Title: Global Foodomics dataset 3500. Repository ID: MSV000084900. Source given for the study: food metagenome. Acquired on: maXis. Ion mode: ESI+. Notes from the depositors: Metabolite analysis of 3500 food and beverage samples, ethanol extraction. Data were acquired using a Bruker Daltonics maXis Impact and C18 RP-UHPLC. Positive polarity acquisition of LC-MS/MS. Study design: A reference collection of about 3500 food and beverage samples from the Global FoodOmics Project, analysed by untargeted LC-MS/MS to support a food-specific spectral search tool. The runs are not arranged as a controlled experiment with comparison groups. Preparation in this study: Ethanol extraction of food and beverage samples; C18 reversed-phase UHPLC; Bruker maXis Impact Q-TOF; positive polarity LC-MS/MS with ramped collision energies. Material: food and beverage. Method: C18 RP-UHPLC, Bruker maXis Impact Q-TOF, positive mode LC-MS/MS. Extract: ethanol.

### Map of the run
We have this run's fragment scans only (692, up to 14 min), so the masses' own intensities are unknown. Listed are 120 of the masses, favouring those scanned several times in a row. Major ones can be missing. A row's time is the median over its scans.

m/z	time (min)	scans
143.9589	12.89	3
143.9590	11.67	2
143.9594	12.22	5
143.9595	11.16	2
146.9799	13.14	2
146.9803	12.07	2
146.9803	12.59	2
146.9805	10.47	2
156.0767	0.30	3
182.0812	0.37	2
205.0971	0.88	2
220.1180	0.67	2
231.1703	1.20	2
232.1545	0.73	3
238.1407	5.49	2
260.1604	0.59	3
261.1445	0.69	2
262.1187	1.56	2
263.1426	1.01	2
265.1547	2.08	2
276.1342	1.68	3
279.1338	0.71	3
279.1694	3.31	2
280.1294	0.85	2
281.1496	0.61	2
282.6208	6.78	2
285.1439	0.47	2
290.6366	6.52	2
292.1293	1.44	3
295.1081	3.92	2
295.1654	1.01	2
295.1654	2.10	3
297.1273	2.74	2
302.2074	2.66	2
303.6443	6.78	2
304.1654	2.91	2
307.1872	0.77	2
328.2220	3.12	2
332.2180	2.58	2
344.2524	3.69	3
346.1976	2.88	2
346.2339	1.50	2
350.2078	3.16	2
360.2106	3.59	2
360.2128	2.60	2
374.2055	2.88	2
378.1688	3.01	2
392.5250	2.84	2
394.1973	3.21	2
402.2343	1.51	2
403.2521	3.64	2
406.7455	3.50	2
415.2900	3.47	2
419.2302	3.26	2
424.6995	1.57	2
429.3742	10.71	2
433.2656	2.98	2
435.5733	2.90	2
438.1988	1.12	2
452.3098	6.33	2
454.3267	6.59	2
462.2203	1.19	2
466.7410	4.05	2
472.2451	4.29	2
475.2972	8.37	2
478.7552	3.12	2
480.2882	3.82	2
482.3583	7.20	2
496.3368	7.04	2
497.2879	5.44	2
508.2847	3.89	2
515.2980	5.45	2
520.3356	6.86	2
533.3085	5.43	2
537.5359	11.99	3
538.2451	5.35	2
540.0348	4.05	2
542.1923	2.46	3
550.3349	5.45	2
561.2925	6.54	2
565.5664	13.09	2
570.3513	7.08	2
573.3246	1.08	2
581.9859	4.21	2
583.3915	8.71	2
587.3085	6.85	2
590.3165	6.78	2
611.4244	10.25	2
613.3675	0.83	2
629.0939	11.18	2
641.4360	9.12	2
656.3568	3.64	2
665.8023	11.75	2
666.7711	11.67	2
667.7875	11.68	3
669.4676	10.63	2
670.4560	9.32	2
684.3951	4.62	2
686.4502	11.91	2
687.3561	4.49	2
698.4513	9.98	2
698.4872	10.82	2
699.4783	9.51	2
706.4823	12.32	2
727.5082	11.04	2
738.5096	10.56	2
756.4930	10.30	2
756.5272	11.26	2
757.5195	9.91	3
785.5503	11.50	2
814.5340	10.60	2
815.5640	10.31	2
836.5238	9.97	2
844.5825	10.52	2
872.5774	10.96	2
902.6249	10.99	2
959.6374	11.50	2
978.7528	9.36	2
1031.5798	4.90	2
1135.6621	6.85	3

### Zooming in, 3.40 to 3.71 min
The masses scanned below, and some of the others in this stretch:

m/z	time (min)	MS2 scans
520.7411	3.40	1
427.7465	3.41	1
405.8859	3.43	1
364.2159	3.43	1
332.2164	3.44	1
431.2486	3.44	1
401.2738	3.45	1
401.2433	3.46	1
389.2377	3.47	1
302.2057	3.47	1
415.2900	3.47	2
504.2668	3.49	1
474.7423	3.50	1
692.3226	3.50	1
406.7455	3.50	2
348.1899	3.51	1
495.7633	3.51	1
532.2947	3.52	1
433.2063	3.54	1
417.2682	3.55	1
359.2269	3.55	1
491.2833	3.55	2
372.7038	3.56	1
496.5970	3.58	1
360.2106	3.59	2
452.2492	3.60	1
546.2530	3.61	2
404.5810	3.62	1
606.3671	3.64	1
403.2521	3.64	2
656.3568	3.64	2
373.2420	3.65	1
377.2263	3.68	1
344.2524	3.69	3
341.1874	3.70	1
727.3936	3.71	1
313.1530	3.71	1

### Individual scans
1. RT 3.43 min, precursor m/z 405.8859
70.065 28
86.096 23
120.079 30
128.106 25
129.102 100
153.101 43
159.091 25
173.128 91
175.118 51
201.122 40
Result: By mass alone: 86.096 C5H12N+, 70.065 C4H8N+.

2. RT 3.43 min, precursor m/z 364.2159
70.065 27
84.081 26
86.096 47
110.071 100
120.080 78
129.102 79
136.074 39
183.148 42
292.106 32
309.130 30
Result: Ion C17H31N3NaO4+, likely [M+Na]+ of C17H31N3O4; structure open. Another ion of the same compound would help confirm this.
Assigned peaks: 70.065 C4H8N+; 84.081 C5H10N+; 86.096 C5H12N+; 110.071 C5H8N3+

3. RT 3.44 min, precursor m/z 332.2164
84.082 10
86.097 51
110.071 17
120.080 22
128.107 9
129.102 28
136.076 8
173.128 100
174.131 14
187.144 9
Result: Ion C15H30N3O5+, likely [M+H]+ of C15H29N3O5; structure open.
Assigned peaks: 84.082 C5H10N+; 86.097 C5H12N+; 110.071 C5H8N3+; 128.107 C7H14NO+; 136.076 C8H10NO+; 173.128 C8H17N2O2+ (C7H13NO3 lost); 187.144 C9H19N2O2+ (C6H11NO3 lost)
Ranked candidates for C15H29N3O5 [M+H]+: Ser-Leu-Leu, CC(C)CC(NC(=O)C(CC(C)C)NC(=O)C(N)CO)C(=O)O, p=8%; Ser-Leu-Ile, CCC(C)C(NC(=O)C(CC(C)C)NC(=O)C(N)CO)C(=O)O, p=5%; Ser-Ile-Ile, CCC(C)C(NC(=O)C(NC(=O)C(N)CO)C(C)CC)C(=O)O, p=5%; Ser-Ile-Leu, CCC(C)C(NC(=O)C(N)CO)C(=O)NC(CC(C)C)C(=O)O, p=4%; not listed, p=78%

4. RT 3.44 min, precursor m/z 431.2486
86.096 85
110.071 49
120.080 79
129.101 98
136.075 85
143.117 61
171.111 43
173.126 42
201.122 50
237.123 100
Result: Ion C19H35N4O7+, likely [M+H]+ of C19H34N4O7; structure open. A better scan would help confirm this.
Assigned peaks: 86.096 C5H12N+; 110.071 C5H8N3+; 136.075 C8H10NO+; 143.117 C7H15N2O+; 171.111 C8H15N2O2+; 173.126 C8H17N2O2+; 201.122 C9H17N2O3+; 237.123 C12H17N2O3+ (C7H18N2O4 lost)

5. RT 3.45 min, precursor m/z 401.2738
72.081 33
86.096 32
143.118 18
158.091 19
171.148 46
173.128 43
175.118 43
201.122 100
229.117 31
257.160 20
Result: By mass alone: 86.096 C5H12N+, 72.081 C4H10N+.

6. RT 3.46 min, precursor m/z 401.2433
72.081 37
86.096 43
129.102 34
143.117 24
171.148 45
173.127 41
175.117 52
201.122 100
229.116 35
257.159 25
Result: By mass alone: 86.096 C5H12N+, 72.081 C4H10N+.

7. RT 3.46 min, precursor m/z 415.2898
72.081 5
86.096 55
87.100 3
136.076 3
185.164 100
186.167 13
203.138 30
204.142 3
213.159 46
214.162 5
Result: Ion C20H39N4O5+, likely [M+H]+ of C20H38N4O5; structure open.
Assigned peaks: 72.081 C4H10N+; 86.096 C5H12N+; 185.164 C10H21N2O+; 203.138 C9H19N2O3+; 213.159 C11H21N2O2+

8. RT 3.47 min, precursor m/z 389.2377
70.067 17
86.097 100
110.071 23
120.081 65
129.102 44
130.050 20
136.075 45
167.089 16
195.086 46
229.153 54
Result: By mass alone: 86.097 C5H12N+.

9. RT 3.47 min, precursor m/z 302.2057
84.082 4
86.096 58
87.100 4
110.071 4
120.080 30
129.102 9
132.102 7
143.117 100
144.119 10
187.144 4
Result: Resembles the [M+H]+ spectrum of Gly-Ile (CCC(C)C(NC(=O)CN)C(=O)O, m/z 189.1234); the precursor differs by +C6H11NO. Ion C14H28N3O4+, neutral C14H27N3O4. Treat the relationship as a lead only.
Assigned peaks: 84.082 C5H10N+; 86.096 C5H12N+; 110.071 C5H8N3+ (C9H20O4 lost); 132.102 C6H14NO2+ (C8H14N2O2 lost); 143.117 C7H15N2O+ (C7H13NO3 lost); 187.144 C9H19N2O2+ (C5H9NO2 lost)

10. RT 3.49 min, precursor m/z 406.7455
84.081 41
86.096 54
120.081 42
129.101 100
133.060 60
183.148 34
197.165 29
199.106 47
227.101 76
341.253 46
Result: By mass alone: 86.096 C5H12N+, 84.081 C5H10N+.

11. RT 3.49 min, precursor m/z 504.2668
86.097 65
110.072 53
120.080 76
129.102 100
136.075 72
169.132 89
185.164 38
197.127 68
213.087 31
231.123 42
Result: By mass alone: 86.097 C5H12N+.

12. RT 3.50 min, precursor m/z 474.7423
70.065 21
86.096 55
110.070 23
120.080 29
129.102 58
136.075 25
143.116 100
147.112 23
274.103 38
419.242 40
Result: By mass alone: 86.096 C5H12N+, 70.065 C4H8N+.

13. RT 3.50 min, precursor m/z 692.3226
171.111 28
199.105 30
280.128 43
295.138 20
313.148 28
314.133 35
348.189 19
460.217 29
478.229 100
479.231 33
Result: Ranked ion formulas (unconfirmed): C30H50N3O15+, score 0.22.

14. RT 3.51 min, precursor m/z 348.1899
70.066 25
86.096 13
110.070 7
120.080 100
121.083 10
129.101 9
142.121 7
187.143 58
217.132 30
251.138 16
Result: Ion C18H26N3O4+, likely [M+H]+ of C18H25N3O4; structure open.
Assigned peaks: 70.066 C4H8N+; 86.096 C5H12N+; 110.070 C5H8N3+; 142.121 C8H16NO+; 187.143 C9H19N2O2+ (C9H7NO2 lost); 217.132 C13H17N2O+ (C5H9NO3 lost); 251.138 C13H19N2O3+ (C5H7NO lost)

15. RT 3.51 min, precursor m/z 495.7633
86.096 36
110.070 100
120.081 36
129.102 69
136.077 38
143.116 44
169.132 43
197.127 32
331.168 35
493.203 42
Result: By mass alone: 86.096 C5H12N+.

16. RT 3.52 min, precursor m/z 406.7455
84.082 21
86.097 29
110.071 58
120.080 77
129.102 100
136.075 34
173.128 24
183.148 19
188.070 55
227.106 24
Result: By mass alone: 86.097 C5H12N+, 84.082 C5H10N+.

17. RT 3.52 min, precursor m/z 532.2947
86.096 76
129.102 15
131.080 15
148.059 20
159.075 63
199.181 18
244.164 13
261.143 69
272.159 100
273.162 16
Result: By mass alone: 131.080 C5H11N2O2+, 86.096 C5H12N+.

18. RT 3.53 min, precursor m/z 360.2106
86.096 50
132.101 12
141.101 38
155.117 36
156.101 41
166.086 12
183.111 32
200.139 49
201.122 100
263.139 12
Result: Ion C16H30N3O6+, likely [M+H]+ of C16H29N3O6; structure open.
Assigned peaks: 86.096 C5H12N+; 132.101 C6H14NO2+; 141.101 C7H13N2O+; 155.117 C8H15N2O+; 156.101 C8H14NO2+; 166.086 C9H12NO2+ (C7H18N2O4 lost); 183.111 C9H15N2O2+ (C7H15NO4 lost); 200.139 C9H18N3O2+ (C7H12O4 lost); 201.122 C9H17N2O3+ (C7H13NO3 lost); 263.139 C14H19N2O3+
Ranked candidates for C16H29N3O6 [M+H]+: Asp-Ile-Ile, CCC(C)C(NC(=O)C(NC(=O)C(N)CC(=O)O)C(C)CC)C(=O)O, p=11%; Asp-Leu-Ile, CCC(C)C(NC(=O)C(CC(C)C)NC(=O)C(N)CC(=O)O)C(=O)O, p=8%; Asp-Leu-Leu, CC(C)CC(NC(=O)C(CC(C)C)NC(=O)C(N)CC(=O)O)C(=O)O, p=7%; Asp-Ile-Leu, CCC(C)C(NC(=O)C(N)CC(=O)O)C(=O)NC(CC(C)C)C(=O)O, p=7%; not listed, p=67%

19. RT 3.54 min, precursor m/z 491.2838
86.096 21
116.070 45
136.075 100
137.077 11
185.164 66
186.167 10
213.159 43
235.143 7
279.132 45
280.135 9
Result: Ion C25H39N4O6+, likely [M+H]+ of C25H38N4O6; structure open. A better scan would help confirm this.
Assigned peaks: 86.096 C5H12N+; 116.070 C5H10NO2+; 136.075 C8H10NO+; 185.164 C10H21N2O+; 213.159 C11H21N2O2+; 235.143 C13H19N2O2+

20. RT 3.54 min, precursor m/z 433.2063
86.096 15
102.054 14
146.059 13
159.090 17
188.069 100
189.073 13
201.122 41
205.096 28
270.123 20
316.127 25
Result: [M+H]+ of C21H28N4O6; a weak lead is CC(C)C(N)C(=O)NC(Cc1c[nH]c2ccccc12)C(=O)NC(CCC(=O)O)C(=O)O or something close to it.
Assigned peaks: 86.096 C5H12N+; 102.054 C4H8NO2+; 146.059 C9H8NO+; 159.090 C10H11N2+; 188.069 C11H10NO2+; 201.122 C9H17N2O3+; 205.096 C11H13N2O2+; 270.123 C15H16N3O2+ (C6H13NO4 lost); 316.127 C16H18N3O4+ (C5H11NO2 lost)

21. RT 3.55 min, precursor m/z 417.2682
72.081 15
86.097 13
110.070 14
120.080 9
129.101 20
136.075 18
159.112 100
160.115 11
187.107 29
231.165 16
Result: Ion C19H37N4O6+, likely [M+H]+ of C19H36N4O6; structure open.
Assigned peaks: 72.081 C4H10N+; 86.097 C5H12N+; 110.070 C5H8N3+; 136.075 C8H10NO+; 159.112 C7H15N2O2+; 187.107 C8H15N2O3+
Ranked candidates for C19H36N4O6 [M+H]+: CC(C)CC(NC(=O)C(NC(=O)C(NC(=O)C(N)CO)C(C)C)C(C)C)C(=O)O (in silico), p=8%; CCC(C)C(NC(=O)C(NC(=O)C(NC(=O)C(N)CO)C(C)C)C(C)C)C(=O)O (in silico), p=4%; not listed, p=88%

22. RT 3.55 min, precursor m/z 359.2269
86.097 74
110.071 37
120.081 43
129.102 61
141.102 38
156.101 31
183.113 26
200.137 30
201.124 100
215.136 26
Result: [M+H]+ of C16H30N4O5; a weak lead is Asn-Ile-Leu, CCC(C)C(NC(=O)C(N)CC(N)=O)C(=O)NC(CC(C)C)C(=O)O or something close to it.
Assigned peaks: 86.097 C5H12N+; 110.071 C5H8N3+; 141.102 C7H13N2O+; 156.101 C8H14NO2+; 183.113 C9H15N2O2+ (C7H16N2O3 lost); 200.137 C9H18N3O2+ (C7H13NO3 lost); 201.124 C9H17N2O3+ (C7H14N2O2 lost); 215.136 C10H19N2O3+ (C6H12N2O2 lost)

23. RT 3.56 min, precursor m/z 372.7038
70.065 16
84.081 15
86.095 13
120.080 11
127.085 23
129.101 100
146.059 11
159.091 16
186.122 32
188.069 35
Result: By mass alone: 86.095 C5H12N+, 84.081 C5H10N+, 70.065 C4H8N+.

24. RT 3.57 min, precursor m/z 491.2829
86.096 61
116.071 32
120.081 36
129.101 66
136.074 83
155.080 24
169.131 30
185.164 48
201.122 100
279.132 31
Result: Ion C25H39N4O6+, likely [M+H]+ of C25H38N4O6; structure open. A better scan would help confirm this.
Assigned peaks: 86.096 C5H12N+; 116.071 C5H10NO2+; 136.074 C8H10NO+; 155.080 C7H11N2O2+; 169.131 C9H17N2O+; 185.164 C10H21N2O+; 201.122 C9H17N2O3+

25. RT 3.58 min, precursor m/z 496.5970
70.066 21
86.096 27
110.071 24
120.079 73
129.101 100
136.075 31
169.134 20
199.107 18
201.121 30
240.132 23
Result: By mass alone: 86.096 C5H12N+, 70.066 C4H8N+.

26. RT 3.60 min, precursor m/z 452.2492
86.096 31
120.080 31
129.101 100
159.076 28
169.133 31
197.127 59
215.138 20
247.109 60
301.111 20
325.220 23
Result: By mass alone: 86.096 C5H12N+.

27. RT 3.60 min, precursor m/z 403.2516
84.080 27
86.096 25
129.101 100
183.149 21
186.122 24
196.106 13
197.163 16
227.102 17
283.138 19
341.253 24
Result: Ion C18H35N4O6+, likely [M+H]+ of C18H34N4O6; structure open. A better scan would help confirm this.
Assigned peaks: 84.080 C5H10N+; 86.096 C5H12N+; 183.149 C10H19N2O+; 186.122 C8H16N3O2+; 196.106 C9H14N3O2+; 197.163 C11H21N2O+; 227.102 C10H15N2O4+ (C8H20N2O2 lost); 341.253 C17H33N4O3+ (CH2O3 lost)

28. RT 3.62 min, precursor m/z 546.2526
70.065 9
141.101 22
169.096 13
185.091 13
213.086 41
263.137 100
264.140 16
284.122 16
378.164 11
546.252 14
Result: Ion C26H36N5O8+, likely [M+H]+ of C26H35N5O8; structure open.
Assigned peaks: 70.065 C4H8N+; 141.101 C7H13N2O+; 169.096 C8H13N2O2+; 185.091 C8H13N2O3+; 213.086 C9H13N2O4+; 546.252 C26H36N5O8+ (precursor)
Ranked candidates for C26H35N5O8 [M+H]+: CC(N)C(=O)N1CCCC1C(=O)NC(CC(=O)O)C(=O)N1CCCC1C(=O)NC(Cc1ccccc1)C(=O)O (in silico), p=23%; not listed, p=77%

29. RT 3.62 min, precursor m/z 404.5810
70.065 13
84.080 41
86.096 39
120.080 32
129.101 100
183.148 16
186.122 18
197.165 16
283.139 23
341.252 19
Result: By mass alone: 86.096 C5H12N+, 84.080 C5H10N+, 70.065 C4H8N+.

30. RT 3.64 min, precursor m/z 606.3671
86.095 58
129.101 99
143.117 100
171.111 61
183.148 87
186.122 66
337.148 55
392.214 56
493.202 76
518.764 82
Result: By mass alone: 86.095 C5H12N+.

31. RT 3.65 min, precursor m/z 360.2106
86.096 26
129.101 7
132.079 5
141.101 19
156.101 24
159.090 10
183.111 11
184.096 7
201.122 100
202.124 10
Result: Ion C16H30N3O6+, likely [M+H]+ of C16H29N3O6; structure open.
Assigned peaks: 86.096 C5H12N+; 132.079 C9H10N+; 141.101 C7H13N2O+; 156.101 C8H14NO2+; 159.090 C10H11N2+; 183.111 C9H15N2O2+ (C7H15NO4 lost); 184.096 C9H14NO3+ (C7H16N2O3 lost); 201.122 C9H17N2O3+ (C7H13NO3 lost)
Ranked candidates for C16H29N3O6 [M+H]+: Asp-Ile-Ile, CCC(C)C(NC(=O)C(NC(=O)C(N)CC(=O)O)C(C)CC)C(=O)O, p=11%; Asp-Leu-Ile, CCC(C)C(NC(=O)C(CC(C)C)NC(=O)C(N)CC(=O)O)C(=O)O, p=8%; Asp-Leu-Leu, CC(C)CC(NC(=O)C(CC(C)C)NC(=O)C(N)CC(=O)O)C(=O)O, p=7%; Asp-Ile-Leu, CCC(C)C(NC(=O)C(N)CC(=O)O)C(=O)NC(CC(C)C)C(=O)O, p=7%; not listed, p=67%

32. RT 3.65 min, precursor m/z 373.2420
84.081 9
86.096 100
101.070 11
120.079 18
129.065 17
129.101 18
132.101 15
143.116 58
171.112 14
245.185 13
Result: Ion C17H33N4O5+, likely [M+H]+ of C17H32N4O5; structure open.
Assigned peaks: 84.081 C5H10N+; 86.096 C5H12N+; 101.070 C4H9N2O+; 129.065 C5H9N2O2+; 132.101 C6H14NO2+; 143.116 C7H15N2O+; 171.112 C8H15N2O2+; 245.185 C12H25N2O3+ (C5H8N2O2 lost)

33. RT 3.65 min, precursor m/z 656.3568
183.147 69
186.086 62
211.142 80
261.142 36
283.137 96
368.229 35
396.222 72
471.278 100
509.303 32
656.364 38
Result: Not annotated.

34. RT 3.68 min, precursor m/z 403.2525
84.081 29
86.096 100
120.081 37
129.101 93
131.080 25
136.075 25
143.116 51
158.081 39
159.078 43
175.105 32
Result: Ion C18H35N4O6+, likely [M+H]+ of C18H34N4O6; structure open. A better scan would help confirm this.
Assigned peaks: 84.081 C5H10N+; 86.096 C5H12N+; 131.080 C5H11N2O2+; 136.075 C8H10NO+; 143.116 C7H15N2O+; 158.081 C7H12NO3+; 159.078 C6H11N2O3+

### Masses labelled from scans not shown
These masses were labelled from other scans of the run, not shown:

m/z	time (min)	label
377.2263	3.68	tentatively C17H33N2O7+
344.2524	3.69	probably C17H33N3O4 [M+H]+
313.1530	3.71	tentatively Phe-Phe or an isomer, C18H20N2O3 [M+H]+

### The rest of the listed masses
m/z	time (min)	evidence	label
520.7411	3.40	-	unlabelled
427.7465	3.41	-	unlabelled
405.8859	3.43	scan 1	unlabelled
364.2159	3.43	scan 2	probably C17H31N3O4 [M+Na]+
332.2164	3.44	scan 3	probably C15H29N3O5 [M+H]+
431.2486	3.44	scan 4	probably C19H34N4O7 [M+H]+
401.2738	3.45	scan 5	unlabelled
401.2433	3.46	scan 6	unlabelled
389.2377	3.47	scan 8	unlabelled
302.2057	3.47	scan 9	probably C14H27N3O4 [M+H]+
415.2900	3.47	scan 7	probably C20H38N4O5 [M+H]+
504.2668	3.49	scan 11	unlabelled
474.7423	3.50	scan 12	unlabelled
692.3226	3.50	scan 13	unlabelled
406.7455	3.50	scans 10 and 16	unlabelled
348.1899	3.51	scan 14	probably C18H25N3O4 [M+H]+
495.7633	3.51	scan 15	unlabelled
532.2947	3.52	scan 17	unlabelled
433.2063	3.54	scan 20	tentatively CC(C)C(N)C(=O)NC(Cc1c[nH]c2ccccc12)C(=O)NC(CCC(=O)O)C(=O)O or an isomer, C21H28N4O6 [M+H]+
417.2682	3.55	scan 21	probably C19H36N4O6 [M+H]+
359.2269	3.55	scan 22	tentatively Asn-Ile-Leu or an isomer, C16H30N4O5 [M+H]+
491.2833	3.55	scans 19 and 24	probably C25H38N4O6 [M+H]+
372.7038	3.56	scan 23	unlabelled
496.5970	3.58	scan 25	unlabelled
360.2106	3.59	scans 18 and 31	probably C16H29N3O6 [M+H]+
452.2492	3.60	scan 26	unlabelled
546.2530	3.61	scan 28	probably C26H35N5O8 [M+H]+
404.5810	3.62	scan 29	unlabelled
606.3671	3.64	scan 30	unlabelled
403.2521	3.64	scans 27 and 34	probably C18H34N4O6 [M+H]+
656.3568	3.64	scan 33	unlabelled
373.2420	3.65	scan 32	probably C17H32N4O5 [M+H]+
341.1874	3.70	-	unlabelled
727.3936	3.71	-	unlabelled